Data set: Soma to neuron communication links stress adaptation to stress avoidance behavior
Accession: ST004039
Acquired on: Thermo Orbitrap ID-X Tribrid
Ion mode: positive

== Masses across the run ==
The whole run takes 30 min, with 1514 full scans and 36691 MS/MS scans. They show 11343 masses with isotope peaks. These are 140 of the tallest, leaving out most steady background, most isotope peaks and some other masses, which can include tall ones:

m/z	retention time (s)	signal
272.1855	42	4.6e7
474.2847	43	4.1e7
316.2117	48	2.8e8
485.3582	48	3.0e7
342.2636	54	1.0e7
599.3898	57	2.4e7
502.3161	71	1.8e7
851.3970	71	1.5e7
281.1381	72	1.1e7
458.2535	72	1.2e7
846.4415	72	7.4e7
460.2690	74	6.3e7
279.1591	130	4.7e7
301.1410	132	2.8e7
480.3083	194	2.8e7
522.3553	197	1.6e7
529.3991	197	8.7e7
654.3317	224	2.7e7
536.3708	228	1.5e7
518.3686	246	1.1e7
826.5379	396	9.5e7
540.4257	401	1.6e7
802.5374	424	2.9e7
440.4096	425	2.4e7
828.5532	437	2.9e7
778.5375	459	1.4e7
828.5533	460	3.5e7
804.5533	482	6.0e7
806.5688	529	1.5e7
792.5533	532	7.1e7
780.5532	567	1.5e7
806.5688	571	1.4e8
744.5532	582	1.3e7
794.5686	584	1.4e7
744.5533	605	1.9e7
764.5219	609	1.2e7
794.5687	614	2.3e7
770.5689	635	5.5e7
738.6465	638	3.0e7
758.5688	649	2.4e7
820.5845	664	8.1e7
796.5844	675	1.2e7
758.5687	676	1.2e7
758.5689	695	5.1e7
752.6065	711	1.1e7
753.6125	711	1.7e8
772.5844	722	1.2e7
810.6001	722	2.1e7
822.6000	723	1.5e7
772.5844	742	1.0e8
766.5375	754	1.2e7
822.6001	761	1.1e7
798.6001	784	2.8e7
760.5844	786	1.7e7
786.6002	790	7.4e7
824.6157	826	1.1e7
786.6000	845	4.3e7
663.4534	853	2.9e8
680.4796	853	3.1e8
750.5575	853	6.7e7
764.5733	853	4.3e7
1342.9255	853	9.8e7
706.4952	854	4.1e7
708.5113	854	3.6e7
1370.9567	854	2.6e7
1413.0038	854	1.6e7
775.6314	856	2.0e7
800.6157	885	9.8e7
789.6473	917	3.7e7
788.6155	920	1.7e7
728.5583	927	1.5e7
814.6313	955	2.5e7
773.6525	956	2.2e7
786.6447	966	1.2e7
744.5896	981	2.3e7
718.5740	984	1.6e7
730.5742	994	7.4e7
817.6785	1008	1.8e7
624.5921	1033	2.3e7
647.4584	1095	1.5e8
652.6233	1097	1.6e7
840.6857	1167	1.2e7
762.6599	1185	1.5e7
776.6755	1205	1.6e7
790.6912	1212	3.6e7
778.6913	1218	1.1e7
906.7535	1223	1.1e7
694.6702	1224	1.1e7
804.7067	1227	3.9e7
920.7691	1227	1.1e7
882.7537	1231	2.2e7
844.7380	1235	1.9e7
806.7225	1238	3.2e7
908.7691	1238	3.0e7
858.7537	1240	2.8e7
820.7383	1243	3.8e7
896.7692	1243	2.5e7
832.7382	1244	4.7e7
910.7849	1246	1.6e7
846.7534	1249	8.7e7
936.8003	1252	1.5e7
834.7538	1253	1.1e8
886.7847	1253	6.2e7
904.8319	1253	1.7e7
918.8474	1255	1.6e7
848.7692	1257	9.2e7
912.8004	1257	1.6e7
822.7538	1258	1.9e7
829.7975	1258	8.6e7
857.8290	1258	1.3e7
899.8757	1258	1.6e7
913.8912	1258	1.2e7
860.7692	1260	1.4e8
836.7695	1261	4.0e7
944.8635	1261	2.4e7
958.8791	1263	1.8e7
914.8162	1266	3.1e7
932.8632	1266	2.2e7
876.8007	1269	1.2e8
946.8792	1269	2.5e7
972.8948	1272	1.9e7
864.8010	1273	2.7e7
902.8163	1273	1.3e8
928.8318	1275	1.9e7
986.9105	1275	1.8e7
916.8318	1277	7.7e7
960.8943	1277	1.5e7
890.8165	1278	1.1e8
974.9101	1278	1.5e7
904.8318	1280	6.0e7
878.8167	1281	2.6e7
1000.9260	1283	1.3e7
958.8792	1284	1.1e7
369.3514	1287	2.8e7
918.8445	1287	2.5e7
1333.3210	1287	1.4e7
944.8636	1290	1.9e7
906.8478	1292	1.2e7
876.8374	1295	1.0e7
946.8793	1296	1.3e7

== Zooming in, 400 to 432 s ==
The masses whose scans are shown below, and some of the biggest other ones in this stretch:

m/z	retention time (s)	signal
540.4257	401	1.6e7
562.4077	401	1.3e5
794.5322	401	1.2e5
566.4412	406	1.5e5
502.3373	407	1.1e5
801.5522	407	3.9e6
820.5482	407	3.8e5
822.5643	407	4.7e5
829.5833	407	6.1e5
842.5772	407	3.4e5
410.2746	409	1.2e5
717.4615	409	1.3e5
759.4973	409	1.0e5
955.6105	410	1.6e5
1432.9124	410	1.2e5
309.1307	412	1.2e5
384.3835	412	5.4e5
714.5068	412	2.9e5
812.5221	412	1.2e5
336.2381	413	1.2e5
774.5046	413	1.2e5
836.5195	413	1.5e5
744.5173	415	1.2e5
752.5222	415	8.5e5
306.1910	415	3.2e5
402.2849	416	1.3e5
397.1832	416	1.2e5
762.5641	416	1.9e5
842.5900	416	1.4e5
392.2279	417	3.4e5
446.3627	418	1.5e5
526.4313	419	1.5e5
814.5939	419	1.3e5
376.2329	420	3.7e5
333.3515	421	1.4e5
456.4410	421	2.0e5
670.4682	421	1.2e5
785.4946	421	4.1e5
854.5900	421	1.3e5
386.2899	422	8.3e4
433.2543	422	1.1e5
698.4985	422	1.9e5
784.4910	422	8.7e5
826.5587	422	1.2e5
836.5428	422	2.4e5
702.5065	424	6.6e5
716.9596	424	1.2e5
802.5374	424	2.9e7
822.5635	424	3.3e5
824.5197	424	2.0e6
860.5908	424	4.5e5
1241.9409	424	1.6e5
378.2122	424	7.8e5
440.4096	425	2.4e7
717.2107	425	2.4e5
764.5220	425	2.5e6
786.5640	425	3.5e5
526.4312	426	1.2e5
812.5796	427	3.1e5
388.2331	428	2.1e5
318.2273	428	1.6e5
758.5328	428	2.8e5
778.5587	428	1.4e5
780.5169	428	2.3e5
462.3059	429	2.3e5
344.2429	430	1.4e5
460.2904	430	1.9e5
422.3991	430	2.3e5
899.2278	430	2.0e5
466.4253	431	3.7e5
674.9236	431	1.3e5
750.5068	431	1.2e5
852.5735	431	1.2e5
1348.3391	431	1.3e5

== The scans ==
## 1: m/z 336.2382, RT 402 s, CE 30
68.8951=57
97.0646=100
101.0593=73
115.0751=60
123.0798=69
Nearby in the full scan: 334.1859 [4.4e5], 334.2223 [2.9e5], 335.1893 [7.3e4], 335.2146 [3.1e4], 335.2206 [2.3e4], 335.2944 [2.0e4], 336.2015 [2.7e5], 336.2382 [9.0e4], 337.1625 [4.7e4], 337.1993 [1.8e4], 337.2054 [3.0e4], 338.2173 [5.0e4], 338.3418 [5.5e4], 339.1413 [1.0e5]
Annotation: Composition C16H34NO6+; not identified further. This scan alone may not settle the call. The spectrum may be mixed.
Peak assignments: 97.0646 C6H9O+ | 101.0593 C5H9O2+ | 115.0751 C6H11O2+ | 123.0798 C8H11O+

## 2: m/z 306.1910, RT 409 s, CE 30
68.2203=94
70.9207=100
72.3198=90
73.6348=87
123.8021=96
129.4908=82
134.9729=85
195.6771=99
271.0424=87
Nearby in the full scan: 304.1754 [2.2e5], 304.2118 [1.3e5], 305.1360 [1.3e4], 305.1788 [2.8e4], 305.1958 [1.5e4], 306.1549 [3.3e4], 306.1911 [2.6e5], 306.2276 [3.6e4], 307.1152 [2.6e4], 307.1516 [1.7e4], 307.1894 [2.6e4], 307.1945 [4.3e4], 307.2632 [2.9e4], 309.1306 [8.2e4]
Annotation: Composition C14H28NO6+; not identified further. This scan alone may not settle the call. Much of the strong signal is not assigned to this ion.

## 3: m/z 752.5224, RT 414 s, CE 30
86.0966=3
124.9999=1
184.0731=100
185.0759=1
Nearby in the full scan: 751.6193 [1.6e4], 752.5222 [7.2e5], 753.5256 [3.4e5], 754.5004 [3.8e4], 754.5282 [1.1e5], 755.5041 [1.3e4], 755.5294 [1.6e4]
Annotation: Ion C42H75NO8P+, likely [M+H]+ of C42H74NO8P; structure open. Class: Glycerophospholipids.
Peak assignments: 184.0731 C5H15NO4P+

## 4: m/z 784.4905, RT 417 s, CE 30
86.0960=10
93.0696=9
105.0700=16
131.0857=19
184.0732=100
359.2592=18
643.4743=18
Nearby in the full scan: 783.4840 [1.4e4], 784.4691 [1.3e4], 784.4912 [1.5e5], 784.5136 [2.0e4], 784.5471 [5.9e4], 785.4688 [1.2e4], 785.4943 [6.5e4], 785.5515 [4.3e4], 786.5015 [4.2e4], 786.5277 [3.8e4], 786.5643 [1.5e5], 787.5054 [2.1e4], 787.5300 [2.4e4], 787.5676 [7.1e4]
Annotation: Best ion formula, uncertain: C45H71NO8P+. Class: Glycerophospholipids.
Peak assignments: 86.0960 C5H12N+ | 93.0696 C7H9+ | 105.0700 C8H9+ | 131.0857 C10H11+ | 184.0732 C5H15NO4P+ | 359.2592 C26H33N+•

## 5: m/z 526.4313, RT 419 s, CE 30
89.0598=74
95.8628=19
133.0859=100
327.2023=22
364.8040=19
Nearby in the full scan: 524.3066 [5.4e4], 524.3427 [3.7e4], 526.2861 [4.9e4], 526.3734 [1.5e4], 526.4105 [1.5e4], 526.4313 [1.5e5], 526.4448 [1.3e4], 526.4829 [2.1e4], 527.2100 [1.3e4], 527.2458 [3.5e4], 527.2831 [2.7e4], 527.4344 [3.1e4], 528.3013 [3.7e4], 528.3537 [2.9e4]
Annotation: Ion C27H60NO8+, likely [M+NH4]+ of C27H56O8; structure open. Class: Organooxygen compounds.

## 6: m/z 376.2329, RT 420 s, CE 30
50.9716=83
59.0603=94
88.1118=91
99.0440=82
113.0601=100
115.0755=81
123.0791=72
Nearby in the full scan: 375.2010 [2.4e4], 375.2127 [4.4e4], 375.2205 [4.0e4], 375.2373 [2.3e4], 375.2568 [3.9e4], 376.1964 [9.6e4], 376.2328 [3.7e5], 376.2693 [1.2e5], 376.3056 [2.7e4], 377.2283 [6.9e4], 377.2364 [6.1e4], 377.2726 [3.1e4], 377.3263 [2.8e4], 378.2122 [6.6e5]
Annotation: Best ion formula, uncertain: C18H34NO7+.
Peak assignments: 88.1118 C5H14N+ | 99.0440 C5H7O2+ | 113.0601 C6H9O2+ | 115.0755 C6H11O2+

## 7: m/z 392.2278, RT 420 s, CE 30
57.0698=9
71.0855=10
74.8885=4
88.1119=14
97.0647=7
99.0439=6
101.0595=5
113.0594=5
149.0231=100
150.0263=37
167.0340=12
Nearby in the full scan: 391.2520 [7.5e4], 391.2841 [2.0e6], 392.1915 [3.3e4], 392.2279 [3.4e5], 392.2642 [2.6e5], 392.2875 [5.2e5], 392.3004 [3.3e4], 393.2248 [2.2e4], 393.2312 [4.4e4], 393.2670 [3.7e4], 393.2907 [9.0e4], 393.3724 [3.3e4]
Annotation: Best ion formula, uncertain: C18H34NO8+. The call may need more than this one scan. The spectrum may be mixed.
Peak assignments: 57.0698 C4H9+ | 71.0855 C5H11+ | 97.0647 C6H9O+ | 99.0439 C5H7O2+ | 101.0595 C5H9O2+ | 113.0594 C6H9O2+ | 149.0231 C8H5O3+ | 167.0340 C8H7O4+

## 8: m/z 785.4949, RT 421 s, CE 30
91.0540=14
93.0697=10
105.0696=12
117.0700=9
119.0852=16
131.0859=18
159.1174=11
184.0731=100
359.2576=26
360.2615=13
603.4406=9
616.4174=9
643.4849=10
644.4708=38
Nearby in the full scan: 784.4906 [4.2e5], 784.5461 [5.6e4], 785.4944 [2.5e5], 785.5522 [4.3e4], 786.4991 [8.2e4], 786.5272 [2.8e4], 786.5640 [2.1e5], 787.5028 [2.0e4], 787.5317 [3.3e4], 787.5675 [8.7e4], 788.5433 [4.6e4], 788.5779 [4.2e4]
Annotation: Composition C45H71NO8P+; not identified further. Class: Glycerophospholipids. The selected precursor is its M+1 isotope peak.

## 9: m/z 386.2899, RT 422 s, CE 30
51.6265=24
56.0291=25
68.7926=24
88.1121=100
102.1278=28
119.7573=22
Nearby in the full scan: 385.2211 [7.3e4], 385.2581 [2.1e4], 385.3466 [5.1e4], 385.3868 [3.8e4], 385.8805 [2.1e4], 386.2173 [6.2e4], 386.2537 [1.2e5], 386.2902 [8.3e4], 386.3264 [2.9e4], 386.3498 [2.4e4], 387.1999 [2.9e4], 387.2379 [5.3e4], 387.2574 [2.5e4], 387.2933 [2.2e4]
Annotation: Best ion formula, uncertain: C21H40NO5+. The spectrum may be mixed.
Peak assignments: 88.1121 C5H14N+ | 102.1278 C6H16N+
Candidates for C21H36O5 [M+NH4]+, with the chance of each: Carboprost, CCCCCC(C)(O)C=CC1C(O)CC(O)C1CC=CCCCC(=O)O: 26% | other: 74%

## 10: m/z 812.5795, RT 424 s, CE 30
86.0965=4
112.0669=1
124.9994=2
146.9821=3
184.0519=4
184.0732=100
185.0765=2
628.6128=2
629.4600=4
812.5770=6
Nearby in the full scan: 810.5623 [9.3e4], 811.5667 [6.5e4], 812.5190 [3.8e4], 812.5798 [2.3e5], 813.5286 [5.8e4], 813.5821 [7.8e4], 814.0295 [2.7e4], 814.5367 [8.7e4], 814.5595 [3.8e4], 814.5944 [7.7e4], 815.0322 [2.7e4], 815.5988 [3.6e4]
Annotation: Best ion formula, uncertain: C45H83NO9P+.
Peak assignments: 184.0732 C5H15NO4P+ | 812.5770 precursor

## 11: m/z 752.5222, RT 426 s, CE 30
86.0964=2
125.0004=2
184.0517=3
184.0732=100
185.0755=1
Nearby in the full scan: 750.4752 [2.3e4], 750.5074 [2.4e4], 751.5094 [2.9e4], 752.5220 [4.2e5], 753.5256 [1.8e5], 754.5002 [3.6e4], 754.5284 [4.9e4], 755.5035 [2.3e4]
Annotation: phosphatidylcholine; PC 34:5; C42H74NO8P; [M+H]+. Sum composition; the individual chains are not resolved.
Peak assignments: 184.0732 C5H15NO4P+

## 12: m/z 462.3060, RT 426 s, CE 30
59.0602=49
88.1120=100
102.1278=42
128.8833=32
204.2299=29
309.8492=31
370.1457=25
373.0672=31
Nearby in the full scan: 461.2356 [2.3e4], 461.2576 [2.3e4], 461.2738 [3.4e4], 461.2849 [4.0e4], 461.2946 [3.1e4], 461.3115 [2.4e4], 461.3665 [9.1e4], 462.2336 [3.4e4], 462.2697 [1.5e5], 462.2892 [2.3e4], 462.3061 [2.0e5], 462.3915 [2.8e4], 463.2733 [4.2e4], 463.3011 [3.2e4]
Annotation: Low-mass fragments fit 102.1278 C6H16N+, 88.1120 C5H14N+, 59.0602 C2H7N2+. No confident formula. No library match. The spectrum may be mixed.

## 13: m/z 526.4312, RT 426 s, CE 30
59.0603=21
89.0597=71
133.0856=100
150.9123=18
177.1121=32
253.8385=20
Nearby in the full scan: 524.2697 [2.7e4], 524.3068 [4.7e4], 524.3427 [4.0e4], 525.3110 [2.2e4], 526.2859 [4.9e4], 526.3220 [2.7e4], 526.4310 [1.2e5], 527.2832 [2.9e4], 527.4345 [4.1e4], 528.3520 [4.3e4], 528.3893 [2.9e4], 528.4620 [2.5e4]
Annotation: Ion C27H60NO8+, likely [M+NH4]+ of C27H56O8; structure open. Class: Organooxygen compounds.
Candidates for C27H56O8 [M+NH4]+, with the chance of each: CCCCCCCCCCCCCOCCOCCOCCOCCOCCOCCOCCO: 19% | CCCCCCCCCCCC(C)OCCOCCOCCOCCOCCOCCOCCO (in silico): 10% | other: 71%

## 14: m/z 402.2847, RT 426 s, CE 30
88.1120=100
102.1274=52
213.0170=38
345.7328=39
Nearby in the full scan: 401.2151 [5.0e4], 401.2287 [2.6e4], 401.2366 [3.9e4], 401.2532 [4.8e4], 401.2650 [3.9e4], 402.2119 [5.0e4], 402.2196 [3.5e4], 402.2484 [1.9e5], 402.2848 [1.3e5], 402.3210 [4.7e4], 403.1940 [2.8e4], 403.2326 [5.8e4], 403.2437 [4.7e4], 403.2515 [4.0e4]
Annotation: Best ion formula, uncertain: C21H40NO6+. This scan alone may not settle the call. The spectrum may be mixed.
Peak assignments: 88.1120 C5H14N+ | 102.1274 C6H16N+

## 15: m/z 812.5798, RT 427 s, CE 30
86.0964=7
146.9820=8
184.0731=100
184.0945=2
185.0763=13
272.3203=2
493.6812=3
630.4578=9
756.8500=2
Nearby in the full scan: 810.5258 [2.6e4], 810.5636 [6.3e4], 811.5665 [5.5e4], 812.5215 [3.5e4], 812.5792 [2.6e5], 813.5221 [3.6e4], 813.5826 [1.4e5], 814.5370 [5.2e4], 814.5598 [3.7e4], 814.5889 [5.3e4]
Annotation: Best ion formula, uncertain: C45H83NO9P+.
Peak assignments: 86.0964 C5H12N+ | 184.0731 C5H15NO4P+

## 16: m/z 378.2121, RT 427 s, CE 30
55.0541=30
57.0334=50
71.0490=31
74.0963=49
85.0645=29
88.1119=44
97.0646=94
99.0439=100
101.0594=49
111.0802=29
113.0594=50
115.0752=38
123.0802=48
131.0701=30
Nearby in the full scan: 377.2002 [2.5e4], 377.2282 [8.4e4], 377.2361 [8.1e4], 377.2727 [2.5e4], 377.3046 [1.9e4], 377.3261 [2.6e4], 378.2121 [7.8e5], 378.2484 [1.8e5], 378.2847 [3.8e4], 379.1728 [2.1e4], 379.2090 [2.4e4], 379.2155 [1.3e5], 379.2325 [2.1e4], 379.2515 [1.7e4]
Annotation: Composition C17H32NO8+; not identified further.
Peak assignments: 55.0541 C4H7+ | 57.0334 C3H5O+ | 71.0490 C4H7O+ | 85.0645 C5H9O+ | 97.0646 C6H9O+ | 99.0439 C5H7O2+ | 101.0594 C5H9O2+ | 111.0802 C7H11O+ | 113.0594 C6H9O2+ | 115.0752 C6H11O2+ | 123.0802 C8H11O+ | 131.0701 C6H11O3+

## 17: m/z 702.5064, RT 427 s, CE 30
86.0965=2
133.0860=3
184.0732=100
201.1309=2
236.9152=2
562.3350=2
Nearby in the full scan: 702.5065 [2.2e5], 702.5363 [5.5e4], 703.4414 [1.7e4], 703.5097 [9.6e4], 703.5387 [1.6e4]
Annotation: PC 30:2, C38H72NO8P, [M+H]+; phosphatidylcholine by its class-specific fragments. Sum composition; the individual chains are not resolved.
Peak assignments: 184.0732 C5H15NO4P+

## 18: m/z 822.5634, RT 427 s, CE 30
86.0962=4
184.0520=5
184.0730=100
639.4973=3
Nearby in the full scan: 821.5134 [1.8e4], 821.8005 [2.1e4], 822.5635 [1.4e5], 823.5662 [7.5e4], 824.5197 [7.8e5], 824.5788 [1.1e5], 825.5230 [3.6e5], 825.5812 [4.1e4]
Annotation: Best ion formula, uncertain: C44H82NNaO9P+. This ion alone may not settle the call.
Peak assignments: 86.0962 C5H12N+

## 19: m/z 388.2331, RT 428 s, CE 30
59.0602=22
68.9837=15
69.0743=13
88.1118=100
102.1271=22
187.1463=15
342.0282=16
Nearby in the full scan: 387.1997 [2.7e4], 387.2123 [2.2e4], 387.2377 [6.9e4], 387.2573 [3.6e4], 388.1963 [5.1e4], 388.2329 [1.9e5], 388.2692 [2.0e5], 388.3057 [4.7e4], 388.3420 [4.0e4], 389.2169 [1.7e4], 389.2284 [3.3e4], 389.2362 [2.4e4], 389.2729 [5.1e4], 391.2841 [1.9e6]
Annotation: Low-mass fragments fit 102.1271 C6H16N+, 88.1118 C5H14N+, 59.0602 C2H7N2+. No confident formula. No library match. The spectrum may be mixed.

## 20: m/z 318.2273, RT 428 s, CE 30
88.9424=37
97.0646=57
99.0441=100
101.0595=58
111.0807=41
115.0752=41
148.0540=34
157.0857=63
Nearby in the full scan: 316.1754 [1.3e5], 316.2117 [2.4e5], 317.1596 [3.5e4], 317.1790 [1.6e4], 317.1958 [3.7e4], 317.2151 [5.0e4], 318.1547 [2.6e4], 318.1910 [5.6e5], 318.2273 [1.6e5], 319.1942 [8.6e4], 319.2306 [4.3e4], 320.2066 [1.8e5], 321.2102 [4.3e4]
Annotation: Best ion formula, uncertain: C16H32NO5+. The spectrum may be mixed.
Peak assignments: 97.0646 C6H9O+ | 99.0441 C5H7O2+ | 101.0595 C5H9O2+ | 111.0807 C7H11O+ | 115.0752 C6H11O2+ | 157.0857 C8H13O3+

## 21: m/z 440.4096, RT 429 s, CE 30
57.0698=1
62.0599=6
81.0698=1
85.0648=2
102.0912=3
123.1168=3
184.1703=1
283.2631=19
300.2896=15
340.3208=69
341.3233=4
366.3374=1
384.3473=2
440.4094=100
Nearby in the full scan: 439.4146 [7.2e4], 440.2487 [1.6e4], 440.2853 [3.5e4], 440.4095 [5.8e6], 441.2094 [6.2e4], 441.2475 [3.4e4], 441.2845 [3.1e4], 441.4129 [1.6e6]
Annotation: Ion C27H54NO3+, likely [M+H]+ of C27H53NO3; structure open. Class: Fatty Acyls.
Peak assignments: 62.0599 C2H8NO+ | 102.0912 C5H12NO+ | 123.1168 C9H15+ | 283.2631 C18H35O2+ | 300.2896 C18H38NO2+ | 340.3208 C21H42NO2+ | 440.4094 precursor
Candidates for C27H53NO3 [M+H]+, with the chance of each: CCCCCCCCCCCCCCCC(=O)OCCN1C(C)(C)CC(O)CC1(C)C (in silico): 20% | other: 80%

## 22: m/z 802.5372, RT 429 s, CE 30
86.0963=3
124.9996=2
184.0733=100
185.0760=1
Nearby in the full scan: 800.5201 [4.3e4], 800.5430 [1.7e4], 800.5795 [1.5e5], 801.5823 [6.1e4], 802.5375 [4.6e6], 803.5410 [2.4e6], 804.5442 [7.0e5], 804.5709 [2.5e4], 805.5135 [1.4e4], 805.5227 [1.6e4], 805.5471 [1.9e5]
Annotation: Ion C46H77NO8P+, likely [M+H]+ of C46H76NO8P; structure open. Class: Glycerophospholipids.
Peak assignments: 184.0733 C5H15NO4P+

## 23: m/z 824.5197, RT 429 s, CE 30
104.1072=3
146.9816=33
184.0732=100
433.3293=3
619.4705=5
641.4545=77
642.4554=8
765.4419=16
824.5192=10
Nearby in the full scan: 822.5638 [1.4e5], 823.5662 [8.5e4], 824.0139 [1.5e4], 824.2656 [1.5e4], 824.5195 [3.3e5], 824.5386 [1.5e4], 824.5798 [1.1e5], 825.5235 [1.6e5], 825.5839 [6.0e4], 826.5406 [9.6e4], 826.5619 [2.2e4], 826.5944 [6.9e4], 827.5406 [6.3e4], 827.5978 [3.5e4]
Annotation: Elutes with scan 22, and the two masses fit one molecule, C46H76NO8P, as [M+H]+ there and [M+Na]+ here. That would make the ion C46H76NNaO8P+.
Peak assignments: 146.9816 C2H5NaO4P+ | 619.4705 C41H63O4+ | 824.5192 precursor

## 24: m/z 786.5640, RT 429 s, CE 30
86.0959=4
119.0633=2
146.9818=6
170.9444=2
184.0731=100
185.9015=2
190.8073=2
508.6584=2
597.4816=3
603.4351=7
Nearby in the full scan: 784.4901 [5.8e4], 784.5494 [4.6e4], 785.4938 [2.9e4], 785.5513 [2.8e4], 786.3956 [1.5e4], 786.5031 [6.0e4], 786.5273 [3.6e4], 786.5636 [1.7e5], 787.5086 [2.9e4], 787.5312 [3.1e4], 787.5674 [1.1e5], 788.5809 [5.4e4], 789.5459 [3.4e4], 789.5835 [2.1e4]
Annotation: Best ion formula, uncertain: C43H81NO9P+.
Peak assignments: 184.0731 C5H15NO4P+

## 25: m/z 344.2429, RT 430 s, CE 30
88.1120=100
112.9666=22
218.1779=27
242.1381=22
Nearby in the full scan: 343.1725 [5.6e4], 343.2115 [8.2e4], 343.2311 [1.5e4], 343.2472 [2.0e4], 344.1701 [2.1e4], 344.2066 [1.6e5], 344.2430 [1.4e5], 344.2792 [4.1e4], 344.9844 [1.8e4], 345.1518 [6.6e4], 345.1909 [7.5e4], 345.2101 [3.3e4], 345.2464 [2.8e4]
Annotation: Best ion formula, uncertain: C18H34NO5+. The spectrum may be mixed.
Peak assignments: 88.1120 C5H14N+ | 242.1381 C12H20NO4+

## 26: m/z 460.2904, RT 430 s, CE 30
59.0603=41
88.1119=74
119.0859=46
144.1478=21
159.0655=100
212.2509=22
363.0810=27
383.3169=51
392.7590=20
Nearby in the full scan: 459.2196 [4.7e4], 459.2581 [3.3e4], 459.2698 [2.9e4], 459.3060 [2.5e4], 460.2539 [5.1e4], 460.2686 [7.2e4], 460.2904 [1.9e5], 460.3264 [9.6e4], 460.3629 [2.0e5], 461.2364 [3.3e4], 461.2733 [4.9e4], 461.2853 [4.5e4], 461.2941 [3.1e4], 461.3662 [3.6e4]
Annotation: Low-mass fragments fit 88.1119 C5H14N+, 59.0603 C2H7N2+. No confident formula. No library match. The spectrum may be mixed.

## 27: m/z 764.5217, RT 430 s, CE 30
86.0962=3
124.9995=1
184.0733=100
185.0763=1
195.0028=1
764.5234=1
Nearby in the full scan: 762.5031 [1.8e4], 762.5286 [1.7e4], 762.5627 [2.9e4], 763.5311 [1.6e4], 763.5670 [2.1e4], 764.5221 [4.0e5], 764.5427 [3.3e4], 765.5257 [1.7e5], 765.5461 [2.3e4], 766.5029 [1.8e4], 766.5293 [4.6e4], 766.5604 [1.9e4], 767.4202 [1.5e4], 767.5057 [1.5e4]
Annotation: Composition C43H75NO8P+; not identified further. Class: Glycerophospholipids.
Peak assignments: 184.0733 C5H15NO4P+ | 764.5234 precursor

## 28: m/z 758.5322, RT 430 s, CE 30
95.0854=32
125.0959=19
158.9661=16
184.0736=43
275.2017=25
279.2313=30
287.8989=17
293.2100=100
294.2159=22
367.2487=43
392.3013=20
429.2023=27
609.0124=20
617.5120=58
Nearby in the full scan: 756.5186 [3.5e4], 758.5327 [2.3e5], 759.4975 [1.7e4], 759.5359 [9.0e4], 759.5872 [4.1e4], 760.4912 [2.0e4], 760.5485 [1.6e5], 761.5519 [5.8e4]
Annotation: Composition C41H77NO9P+; not identified further. Class: Glycerophospholipids.
Peak assignments: 95.0854 C7H11+ | 125.0959 C8H13O+ | 184.0736 C5H15NO4P+ | 279.2313 C18H31O2+ | 293.2100 C18H29O3+ | 429.2023 C21H34O7P+ | 617.5120 C39H69O5+

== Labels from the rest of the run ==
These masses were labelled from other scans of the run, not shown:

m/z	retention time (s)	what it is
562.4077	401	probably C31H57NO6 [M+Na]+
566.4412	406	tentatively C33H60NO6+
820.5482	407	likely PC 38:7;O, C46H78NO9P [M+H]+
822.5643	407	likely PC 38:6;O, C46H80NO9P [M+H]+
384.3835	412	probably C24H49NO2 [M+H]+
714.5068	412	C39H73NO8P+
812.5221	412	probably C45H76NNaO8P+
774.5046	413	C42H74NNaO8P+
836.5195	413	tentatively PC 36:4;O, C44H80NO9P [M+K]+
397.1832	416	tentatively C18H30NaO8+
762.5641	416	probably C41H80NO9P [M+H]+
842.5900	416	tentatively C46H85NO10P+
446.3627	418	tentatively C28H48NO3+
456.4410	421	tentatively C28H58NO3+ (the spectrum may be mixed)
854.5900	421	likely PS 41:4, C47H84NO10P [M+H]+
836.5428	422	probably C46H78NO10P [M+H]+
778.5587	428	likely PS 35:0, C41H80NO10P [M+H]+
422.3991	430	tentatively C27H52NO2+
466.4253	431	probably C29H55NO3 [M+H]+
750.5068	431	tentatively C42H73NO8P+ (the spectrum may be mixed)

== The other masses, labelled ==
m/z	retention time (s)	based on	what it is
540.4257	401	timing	probably [M+H]+ of the molecule that gives 562.4077 (C31H57NO6)
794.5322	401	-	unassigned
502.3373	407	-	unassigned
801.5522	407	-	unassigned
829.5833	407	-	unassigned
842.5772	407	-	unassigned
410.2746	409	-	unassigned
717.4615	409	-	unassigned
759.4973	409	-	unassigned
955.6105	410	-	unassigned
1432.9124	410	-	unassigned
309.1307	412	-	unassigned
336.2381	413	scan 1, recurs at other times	probably C16H34NO6+ (the spectrum may be mixed) (perhaps background, or a peak's tail)
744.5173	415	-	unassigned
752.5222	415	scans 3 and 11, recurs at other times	PC 34:5, C42H74NO8P [M+H]+ (perhaps background, or a peak's tail)
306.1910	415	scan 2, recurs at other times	probably C14H28NO6+ (the spectrum may be mixed) (perhaps background, or a peak's tail)
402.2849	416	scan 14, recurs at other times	tentatively C21H40NO6+ (the spectrum may be mixed) (perhaps background, or a peak's tail)
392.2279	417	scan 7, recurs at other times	tentatively C18H34NO8+ (the spectrum may be mixed) (perhaps background, or a peak's tail)
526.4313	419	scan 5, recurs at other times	probably C27H56O8 [M+NH4]+ (perhaps background, or a peak's tail)
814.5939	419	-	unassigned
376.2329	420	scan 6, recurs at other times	tentatively C18H34NO7+ (perhaps background, or a peak's tail)
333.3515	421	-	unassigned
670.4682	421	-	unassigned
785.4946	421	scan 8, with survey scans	probably an isotope peak of 784.4910
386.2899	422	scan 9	tentatively C21H40NO5+ (the spectrum may be mixed)
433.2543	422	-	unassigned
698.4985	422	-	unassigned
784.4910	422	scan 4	tentatively C45H71NO8P+
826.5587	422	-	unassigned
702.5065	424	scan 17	PC 30:2, C38H72NO8P [M+H]+
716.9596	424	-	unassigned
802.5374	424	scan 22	probably C46H76NO8P [M+H]+
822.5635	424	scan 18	tentatively C44H82NNaO9P+
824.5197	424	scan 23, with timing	probably [M+Na]+ of the molecule that gives 802.5374 (C46H76NO8P)
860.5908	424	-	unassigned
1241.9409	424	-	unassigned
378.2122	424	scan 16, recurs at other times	C17H32NO8+ (perhaps background, or a peak's tail)
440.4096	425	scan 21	probably C27H53NO3 [M+H]+
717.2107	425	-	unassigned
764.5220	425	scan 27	C43H75NO8P+
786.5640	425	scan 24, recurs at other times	tentatively C43H81NO9P+ (perhaps background, or a peak's tail)
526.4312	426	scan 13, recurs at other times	probably C27H56O8 [M+NH4]+ (perhaps background, or a peak's tail)
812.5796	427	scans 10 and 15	tentatively C45H83NO9P+
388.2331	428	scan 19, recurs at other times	unassigned (perhaps background, or a peak's tail)
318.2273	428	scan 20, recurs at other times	tentatively C16H32NO5+ (the spectrum may be mixed) (perhaps background, or a peak's tail)
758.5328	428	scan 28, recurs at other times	C41H77NO9P+ (perhaps background, or a peak's tail)
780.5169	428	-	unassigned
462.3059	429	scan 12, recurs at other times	unassigned (perhaps background, or a peak's tail)
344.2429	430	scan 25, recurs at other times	tentatively C18H34NO5+ (the spectrum may be mixed) (perhaps background, or a peak's tail)
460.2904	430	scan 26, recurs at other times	unassigned (perhaps background, or a peak's tail)
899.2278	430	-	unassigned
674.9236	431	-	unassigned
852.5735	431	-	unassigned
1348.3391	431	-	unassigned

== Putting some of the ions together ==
- At 401 s, 2 masses probably come from one molecule, C31H57NO6: 562.4077 [M+Na]+ and 540.4257 [M+H]+.
- At 424 s, 2 masses probably come from one molecule, C46H76NO8P: 802.5374 [M+H]+ and 824.5197 [M+Na]+.